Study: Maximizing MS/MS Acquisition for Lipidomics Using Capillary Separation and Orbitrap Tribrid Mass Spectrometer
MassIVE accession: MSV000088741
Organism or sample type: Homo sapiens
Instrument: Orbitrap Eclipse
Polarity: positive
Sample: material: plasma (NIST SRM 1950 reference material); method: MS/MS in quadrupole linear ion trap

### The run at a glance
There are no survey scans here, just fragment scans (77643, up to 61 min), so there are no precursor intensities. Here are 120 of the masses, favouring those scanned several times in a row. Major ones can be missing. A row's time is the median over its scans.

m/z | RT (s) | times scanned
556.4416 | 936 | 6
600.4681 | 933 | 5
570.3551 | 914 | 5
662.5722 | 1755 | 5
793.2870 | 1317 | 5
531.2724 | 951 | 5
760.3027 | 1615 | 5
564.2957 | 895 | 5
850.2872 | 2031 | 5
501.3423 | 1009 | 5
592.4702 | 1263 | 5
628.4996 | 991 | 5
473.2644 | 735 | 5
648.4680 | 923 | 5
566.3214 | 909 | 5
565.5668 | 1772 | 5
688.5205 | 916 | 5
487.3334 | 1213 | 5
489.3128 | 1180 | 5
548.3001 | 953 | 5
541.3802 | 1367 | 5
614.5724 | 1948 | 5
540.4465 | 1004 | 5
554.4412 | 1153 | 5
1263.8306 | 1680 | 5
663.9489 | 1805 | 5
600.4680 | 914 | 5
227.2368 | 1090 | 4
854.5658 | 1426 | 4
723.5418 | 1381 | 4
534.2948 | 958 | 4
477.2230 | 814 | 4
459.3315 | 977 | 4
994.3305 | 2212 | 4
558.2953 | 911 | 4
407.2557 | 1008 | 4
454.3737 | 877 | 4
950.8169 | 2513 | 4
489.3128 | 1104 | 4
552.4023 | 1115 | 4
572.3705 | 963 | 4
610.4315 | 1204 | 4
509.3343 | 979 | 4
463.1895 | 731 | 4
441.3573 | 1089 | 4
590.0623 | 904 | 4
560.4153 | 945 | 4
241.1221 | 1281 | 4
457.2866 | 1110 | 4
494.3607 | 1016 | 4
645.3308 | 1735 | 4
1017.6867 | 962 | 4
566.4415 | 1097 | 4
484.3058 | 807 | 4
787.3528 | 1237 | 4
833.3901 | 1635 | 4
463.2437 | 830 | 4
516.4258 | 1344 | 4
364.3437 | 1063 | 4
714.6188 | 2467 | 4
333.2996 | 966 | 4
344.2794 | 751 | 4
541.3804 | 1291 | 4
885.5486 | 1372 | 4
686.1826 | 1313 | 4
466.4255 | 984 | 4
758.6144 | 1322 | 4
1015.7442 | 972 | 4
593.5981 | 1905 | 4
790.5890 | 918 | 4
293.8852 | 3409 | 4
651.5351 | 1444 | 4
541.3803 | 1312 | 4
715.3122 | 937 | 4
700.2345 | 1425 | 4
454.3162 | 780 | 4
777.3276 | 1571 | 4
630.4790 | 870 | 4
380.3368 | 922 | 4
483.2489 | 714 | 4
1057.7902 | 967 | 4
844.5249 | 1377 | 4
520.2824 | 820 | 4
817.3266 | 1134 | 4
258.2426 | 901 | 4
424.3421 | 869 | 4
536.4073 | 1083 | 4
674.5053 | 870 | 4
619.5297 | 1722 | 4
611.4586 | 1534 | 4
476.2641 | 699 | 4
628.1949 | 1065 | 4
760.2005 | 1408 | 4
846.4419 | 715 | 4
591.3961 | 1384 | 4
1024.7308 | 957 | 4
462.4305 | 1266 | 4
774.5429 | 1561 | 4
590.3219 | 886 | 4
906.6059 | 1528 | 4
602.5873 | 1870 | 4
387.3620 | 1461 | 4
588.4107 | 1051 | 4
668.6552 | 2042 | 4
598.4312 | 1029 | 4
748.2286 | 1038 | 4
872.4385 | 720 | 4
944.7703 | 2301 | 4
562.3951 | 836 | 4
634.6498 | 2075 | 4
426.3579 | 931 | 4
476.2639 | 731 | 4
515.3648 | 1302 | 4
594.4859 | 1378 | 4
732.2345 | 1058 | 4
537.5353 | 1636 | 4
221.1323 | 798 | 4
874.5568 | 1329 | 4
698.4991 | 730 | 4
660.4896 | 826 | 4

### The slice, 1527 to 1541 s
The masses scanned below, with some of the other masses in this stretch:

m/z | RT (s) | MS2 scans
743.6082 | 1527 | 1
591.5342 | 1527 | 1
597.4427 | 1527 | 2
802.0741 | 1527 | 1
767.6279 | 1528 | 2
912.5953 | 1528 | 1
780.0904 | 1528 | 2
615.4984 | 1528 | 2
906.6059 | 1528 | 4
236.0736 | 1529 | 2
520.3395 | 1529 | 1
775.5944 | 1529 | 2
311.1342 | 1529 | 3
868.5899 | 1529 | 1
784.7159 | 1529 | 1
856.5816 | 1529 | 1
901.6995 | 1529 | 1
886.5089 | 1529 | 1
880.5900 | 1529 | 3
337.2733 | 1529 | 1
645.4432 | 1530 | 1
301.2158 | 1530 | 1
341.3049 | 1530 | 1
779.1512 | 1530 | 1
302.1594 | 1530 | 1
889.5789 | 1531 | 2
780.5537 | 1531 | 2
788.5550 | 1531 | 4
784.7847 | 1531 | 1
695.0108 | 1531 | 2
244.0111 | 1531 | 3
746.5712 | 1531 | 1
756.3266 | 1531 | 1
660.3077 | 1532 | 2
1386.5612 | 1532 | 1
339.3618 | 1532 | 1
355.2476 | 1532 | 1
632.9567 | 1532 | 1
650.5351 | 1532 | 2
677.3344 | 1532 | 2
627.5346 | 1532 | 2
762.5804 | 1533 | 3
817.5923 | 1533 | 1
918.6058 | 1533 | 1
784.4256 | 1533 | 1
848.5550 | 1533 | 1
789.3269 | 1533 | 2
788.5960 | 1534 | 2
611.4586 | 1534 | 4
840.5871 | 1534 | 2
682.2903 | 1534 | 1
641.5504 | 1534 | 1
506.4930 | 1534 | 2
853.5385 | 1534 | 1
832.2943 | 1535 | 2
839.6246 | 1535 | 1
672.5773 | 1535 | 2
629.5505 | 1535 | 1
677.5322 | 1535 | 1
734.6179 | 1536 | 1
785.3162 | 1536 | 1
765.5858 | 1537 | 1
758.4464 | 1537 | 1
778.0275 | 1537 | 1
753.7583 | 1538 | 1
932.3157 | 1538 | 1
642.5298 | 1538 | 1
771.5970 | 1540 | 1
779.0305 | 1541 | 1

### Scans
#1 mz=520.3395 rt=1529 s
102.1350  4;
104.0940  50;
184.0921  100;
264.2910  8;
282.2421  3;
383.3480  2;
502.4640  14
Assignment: Composition C26H51NO7P+; not identified further. This scan alone may not settle the call. Some main peaks are unassigned, so the spectrum may be mixed.

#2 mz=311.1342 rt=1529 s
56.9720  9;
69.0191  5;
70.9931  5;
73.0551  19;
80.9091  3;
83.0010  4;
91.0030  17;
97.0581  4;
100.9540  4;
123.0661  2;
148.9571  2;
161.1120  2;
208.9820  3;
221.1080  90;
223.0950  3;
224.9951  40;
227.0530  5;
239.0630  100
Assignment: Likely siloxane background ion. This scan alone may not settle the call.

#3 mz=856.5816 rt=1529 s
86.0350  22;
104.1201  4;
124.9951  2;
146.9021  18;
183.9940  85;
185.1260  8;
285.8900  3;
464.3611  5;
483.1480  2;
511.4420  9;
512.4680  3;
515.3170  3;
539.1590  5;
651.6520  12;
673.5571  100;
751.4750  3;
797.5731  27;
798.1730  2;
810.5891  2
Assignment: Composition C48H84NNaO8P+; not identified further. This scan alone may not settle the call.

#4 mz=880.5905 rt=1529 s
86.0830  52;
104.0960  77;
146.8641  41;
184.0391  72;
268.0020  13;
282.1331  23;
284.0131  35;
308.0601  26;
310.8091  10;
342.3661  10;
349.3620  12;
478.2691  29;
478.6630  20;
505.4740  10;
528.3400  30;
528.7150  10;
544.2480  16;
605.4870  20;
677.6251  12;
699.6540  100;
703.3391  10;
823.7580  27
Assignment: Tentative composition C45H87NO13P+. This scan alone may not settle the call.

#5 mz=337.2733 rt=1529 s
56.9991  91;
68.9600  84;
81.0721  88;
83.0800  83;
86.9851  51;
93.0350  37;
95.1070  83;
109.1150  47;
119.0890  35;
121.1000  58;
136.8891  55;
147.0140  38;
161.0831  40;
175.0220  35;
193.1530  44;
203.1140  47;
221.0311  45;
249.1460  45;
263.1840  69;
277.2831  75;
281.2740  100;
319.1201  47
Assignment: Tentative composition C21H37O3+. Some main peaks are unassigned, so the spectrum may be mixed.

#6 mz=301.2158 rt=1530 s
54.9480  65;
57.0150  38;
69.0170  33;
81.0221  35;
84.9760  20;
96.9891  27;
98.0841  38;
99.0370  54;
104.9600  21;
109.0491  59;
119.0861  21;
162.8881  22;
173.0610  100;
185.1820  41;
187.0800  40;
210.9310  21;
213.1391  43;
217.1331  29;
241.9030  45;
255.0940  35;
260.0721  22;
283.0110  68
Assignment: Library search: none. No formula scored well.

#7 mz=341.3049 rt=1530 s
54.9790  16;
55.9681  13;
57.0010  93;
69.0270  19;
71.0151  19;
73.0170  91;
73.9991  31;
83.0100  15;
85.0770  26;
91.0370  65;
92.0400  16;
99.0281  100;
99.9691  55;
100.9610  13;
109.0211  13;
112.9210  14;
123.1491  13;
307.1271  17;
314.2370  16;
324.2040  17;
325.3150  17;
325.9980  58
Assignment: Tentative composition C21H41O3+. Some main peaks are unassigned, so the spectrum may be mixed.

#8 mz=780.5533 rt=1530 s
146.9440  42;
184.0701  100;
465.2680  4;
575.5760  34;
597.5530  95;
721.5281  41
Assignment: Tentative composition C42H80NNaO8P+. This ion alone may not settle the call.

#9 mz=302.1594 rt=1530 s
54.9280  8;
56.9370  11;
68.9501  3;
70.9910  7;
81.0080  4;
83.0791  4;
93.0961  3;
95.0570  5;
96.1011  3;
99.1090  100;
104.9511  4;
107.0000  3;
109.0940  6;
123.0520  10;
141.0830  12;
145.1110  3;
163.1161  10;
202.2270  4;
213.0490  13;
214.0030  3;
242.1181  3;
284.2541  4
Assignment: Composition C14H24NO6+; not identified further. This scan alone may not settle the call. Some main peaks are unassigned, so the spectrum may be mixed.

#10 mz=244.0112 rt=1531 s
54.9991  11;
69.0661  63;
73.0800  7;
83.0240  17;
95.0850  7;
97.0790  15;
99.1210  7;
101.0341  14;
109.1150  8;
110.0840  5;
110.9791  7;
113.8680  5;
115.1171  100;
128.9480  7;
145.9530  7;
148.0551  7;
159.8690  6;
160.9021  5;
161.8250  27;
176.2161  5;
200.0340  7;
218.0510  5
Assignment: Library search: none. No formula scored well.

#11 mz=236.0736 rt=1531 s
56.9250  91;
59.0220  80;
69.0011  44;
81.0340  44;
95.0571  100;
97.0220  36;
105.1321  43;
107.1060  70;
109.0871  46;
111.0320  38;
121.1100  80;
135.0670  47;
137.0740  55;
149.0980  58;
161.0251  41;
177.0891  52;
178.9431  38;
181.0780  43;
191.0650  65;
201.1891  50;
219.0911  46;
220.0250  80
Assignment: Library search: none. No formula scored well.

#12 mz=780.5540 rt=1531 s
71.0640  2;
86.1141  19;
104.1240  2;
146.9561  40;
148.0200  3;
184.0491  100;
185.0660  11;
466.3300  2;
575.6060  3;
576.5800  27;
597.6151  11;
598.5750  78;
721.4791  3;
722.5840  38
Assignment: Tentatively the lipid PC 34:2 (C42H80NO8P, [M+Na]+). This ion alone may not settle the call.

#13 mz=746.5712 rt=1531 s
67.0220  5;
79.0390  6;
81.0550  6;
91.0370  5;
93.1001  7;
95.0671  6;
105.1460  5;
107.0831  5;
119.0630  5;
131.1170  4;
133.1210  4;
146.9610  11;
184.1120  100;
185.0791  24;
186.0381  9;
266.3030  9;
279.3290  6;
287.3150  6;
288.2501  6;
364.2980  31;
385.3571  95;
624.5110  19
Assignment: Tentatively the lipid PC 33:1 (C41H80NO8P, [M+H]+). This scan alone may not settle the call.

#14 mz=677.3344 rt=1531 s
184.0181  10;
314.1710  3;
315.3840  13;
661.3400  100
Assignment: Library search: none. Candidate ion formulas, none certain: C36H53O10S+ 0.24.

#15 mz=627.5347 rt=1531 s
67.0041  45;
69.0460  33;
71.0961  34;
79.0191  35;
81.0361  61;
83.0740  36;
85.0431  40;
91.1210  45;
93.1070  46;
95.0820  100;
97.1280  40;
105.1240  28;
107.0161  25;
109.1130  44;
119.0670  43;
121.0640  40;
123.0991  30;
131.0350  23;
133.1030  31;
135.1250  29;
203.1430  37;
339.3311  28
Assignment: Tentative composition C41H71O4+.

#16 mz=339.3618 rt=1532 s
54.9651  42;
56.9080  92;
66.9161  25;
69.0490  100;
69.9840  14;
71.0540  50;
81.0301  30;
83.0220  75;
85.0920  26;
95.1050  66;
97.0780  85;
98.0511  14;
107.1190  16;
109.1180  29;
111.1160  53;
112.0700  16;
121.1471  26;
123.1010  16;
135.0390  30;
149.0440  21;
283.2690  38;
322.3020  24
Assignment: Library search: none. No formula scored well.

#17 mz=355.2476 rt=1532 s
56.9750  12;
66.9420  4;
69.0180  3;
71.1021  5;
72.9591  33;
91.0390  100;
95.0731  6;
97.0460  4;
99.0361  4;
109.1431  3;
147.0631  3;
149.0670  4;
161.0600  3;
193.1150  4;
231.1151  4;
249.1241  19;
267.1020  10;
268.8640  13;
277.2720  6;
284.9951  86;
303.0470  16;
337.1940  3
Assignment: Tentative composition C20H35O5+. Some main peaks are unassigned, so the spectrum may be mixed.

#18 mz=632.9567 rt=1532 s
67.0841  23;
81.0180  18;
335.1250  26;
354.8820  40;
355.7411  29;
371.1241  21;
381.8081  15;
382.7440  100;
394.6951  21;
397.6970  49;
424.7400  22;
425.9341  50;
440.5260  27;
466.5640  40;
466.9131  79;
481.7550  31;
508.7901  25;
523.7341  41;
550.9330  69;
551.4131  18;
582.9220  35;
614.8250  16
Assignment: Likely inorganic or metal-containing ion.

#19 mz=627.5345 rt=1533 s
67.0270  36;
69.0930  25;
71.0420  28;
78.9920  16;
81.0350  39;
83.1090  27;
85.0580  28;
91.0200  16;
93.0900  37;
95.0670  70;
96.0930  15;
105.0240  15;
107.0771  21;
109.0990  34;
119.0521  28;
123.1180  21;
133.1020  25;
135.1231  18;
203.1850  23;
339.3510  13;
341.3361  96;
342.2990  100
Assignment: Composition C41H71O4+; not identified further. This scan alone may not settle the call. Some main peaks are unassigned, so the spectrum may be mixed.

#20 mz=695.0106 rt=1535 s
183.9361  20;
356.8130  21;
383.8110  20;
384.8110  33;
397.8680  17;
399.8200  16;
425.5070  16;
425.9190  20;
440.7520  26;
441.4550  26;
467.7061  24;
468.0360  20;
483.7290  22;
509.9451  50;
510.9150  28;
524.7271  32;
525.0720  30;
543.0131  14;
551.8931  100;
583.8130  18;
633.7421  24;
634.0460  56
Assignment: Likely inorganic or metal-containing ion.

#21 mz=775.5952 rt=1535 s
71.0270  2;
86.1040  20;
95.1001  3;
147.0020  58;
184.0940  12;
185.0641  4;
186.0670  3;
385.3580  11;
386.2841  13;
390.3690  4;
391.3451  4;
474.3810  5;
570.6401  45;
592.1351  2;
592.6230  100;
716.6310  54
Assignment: Probably PC 34:2, C42H80NO8P, as [M+NH4]+.

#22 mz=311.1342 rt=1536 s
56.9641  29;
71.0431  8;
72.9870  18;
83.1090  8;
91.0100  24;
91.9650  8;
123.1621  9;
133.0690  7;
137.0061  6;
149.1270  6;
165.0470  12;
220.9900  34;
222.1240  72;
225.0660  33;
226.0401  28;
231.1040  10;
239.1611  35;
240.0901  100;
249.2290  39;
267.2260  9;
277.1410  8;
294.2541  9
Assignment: Likely siloxane background ion. This scan alone may not settle the call.

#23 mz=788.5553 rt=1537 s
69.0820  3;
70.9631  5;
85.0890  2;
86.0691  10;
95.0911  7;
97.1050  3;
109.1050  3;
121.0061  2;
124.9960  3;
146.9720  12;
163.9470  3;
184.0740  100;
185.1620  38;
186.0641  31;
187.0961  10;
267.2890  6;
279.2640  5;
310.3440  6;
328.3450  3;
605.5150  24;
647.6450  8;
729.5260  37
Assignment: Tentative composition C44H80NNaO7P+. This scan alone may not settle the call.

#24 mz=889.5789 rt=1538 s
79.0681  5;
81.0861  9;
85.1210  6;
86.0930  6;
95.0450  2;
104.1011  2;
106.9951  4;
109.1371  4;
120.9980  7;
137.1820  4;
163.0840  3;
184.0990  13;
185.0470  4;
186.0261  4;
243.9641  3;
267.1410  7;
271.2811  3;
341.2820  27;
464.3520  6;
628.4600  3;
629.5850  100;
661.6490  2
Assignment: Tentative composition C47H86O13P+. This ion alone may not settle the call.

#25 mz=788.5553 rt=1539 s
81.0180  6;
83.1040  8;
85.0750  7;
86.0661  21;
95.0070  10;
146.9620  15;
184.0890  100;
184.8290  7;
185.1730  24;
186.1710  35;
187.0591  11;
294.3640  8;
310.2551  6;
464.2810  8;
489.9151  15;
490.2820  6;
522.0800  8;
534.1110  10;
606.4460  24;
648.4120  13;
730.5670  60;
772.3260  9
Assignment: Tentative composition C44H80NNaO7P+. This scan alone may not settle the call.

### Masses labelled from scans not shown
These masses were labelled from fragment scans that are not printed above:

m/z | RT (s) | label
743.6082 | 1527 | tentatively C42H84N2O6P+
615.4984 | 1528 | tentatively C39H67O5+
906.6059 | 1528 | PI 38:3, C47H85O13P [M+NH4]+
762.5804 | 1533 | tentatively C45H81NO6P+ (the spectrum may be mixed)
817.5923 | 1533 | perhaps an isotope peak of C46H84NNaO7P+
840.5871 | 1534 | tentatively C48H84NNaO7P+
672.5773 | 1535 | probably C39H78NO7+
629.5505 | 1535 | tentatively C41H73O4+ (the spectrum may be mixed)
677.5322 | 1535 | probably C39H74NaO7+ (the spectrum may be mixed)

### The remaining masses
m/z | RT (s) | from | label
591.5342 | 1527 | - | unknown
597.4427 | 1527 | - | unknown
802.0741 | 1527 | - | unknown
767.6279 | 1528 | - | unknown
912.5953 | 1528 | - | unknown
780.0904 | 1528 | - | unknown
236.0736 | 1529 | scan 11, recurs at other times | unknown (perhaps background, or a peak's tail)
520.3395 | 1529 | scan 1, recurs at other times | probably C26H51NO7P+ (the spectrum may be mixed) (perhaps background, or a peak's tail)
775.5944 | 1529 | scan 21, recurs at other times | likely PC 34:2, C42H80NO8P [M+NH4]+ (perhaps background, or a peak's tail)
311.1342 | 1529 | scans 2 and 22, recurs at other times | probably a siloxane background ion (perhaps background, or a peak's tail)
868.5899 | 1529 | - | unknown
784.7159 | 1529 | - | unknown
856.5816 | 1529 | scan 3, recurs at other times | probably C48H84NNaO8P+ (perhaps background, or a peak's tail)
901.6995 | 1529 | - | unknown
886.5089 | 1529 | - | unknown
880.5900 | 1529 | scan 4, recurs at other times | tentatively C45H87NO13P+ (perhaps background, or a peak's tail)
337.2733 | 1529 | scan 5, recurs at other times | tentatively C21H37O3+ (the spectrum may be mixed) (perhaps background, or a peak's tail)
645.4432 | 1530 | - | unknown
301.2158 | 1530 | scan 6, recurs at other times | unknown (perhaps background, or a peak's tail)
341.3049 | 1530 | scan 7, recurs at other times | tentatively C21H41O3+ (the spectrum may be mixed) (perhaps background, or a peak's tail)
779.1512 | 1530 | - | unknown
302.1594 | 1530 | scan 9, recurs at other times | probably C14H24NO6+ (the spectrum may be mixed) (perhaps background, or a peak's tail)
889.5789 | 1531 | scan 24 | tentatively C47H86O13P+
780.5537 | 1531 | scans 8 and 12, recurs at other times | tentatively PC 34:2, C42H80NO8P [M+Na]+ (perhaps background, or a peak's tail)
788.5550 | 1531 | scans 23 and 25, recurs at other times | tentatively C44H80NNaO7P+ (perhaps background, or a peak's tail)
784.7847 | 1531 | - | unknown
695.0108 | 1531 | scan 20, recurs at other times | probably an inorganic or metal-containing ion (perhaps background, or a peak's tail)
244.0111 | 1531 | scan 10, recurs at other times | unknown (perhaps background, or a peak's tail)
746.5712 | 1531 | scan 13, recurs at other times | tentatively PC 33:1, C41H80NO8P [M+H]+ (perhaps background, or a peak's tail)
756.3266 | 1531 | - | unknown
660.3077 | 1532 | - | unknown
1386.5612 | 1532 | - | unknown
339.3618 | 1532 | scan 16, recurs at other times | unknown (perhaps background, or a peak's tail)
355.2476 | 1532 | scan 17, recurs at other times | tentatively C20H35O5+ (the spectrum may be mixed) (perhaps background, or a peak's tail)
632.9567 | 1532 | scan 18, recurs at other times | probably an inorganic or metal-containing ion (perhaps background, or a peak's tail)
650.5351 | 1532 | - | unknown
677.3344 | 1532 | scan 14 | unknown
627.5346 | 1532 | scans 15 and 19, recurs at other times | tentatively C41H71O4+ (perhaps background, or a peak's tail)
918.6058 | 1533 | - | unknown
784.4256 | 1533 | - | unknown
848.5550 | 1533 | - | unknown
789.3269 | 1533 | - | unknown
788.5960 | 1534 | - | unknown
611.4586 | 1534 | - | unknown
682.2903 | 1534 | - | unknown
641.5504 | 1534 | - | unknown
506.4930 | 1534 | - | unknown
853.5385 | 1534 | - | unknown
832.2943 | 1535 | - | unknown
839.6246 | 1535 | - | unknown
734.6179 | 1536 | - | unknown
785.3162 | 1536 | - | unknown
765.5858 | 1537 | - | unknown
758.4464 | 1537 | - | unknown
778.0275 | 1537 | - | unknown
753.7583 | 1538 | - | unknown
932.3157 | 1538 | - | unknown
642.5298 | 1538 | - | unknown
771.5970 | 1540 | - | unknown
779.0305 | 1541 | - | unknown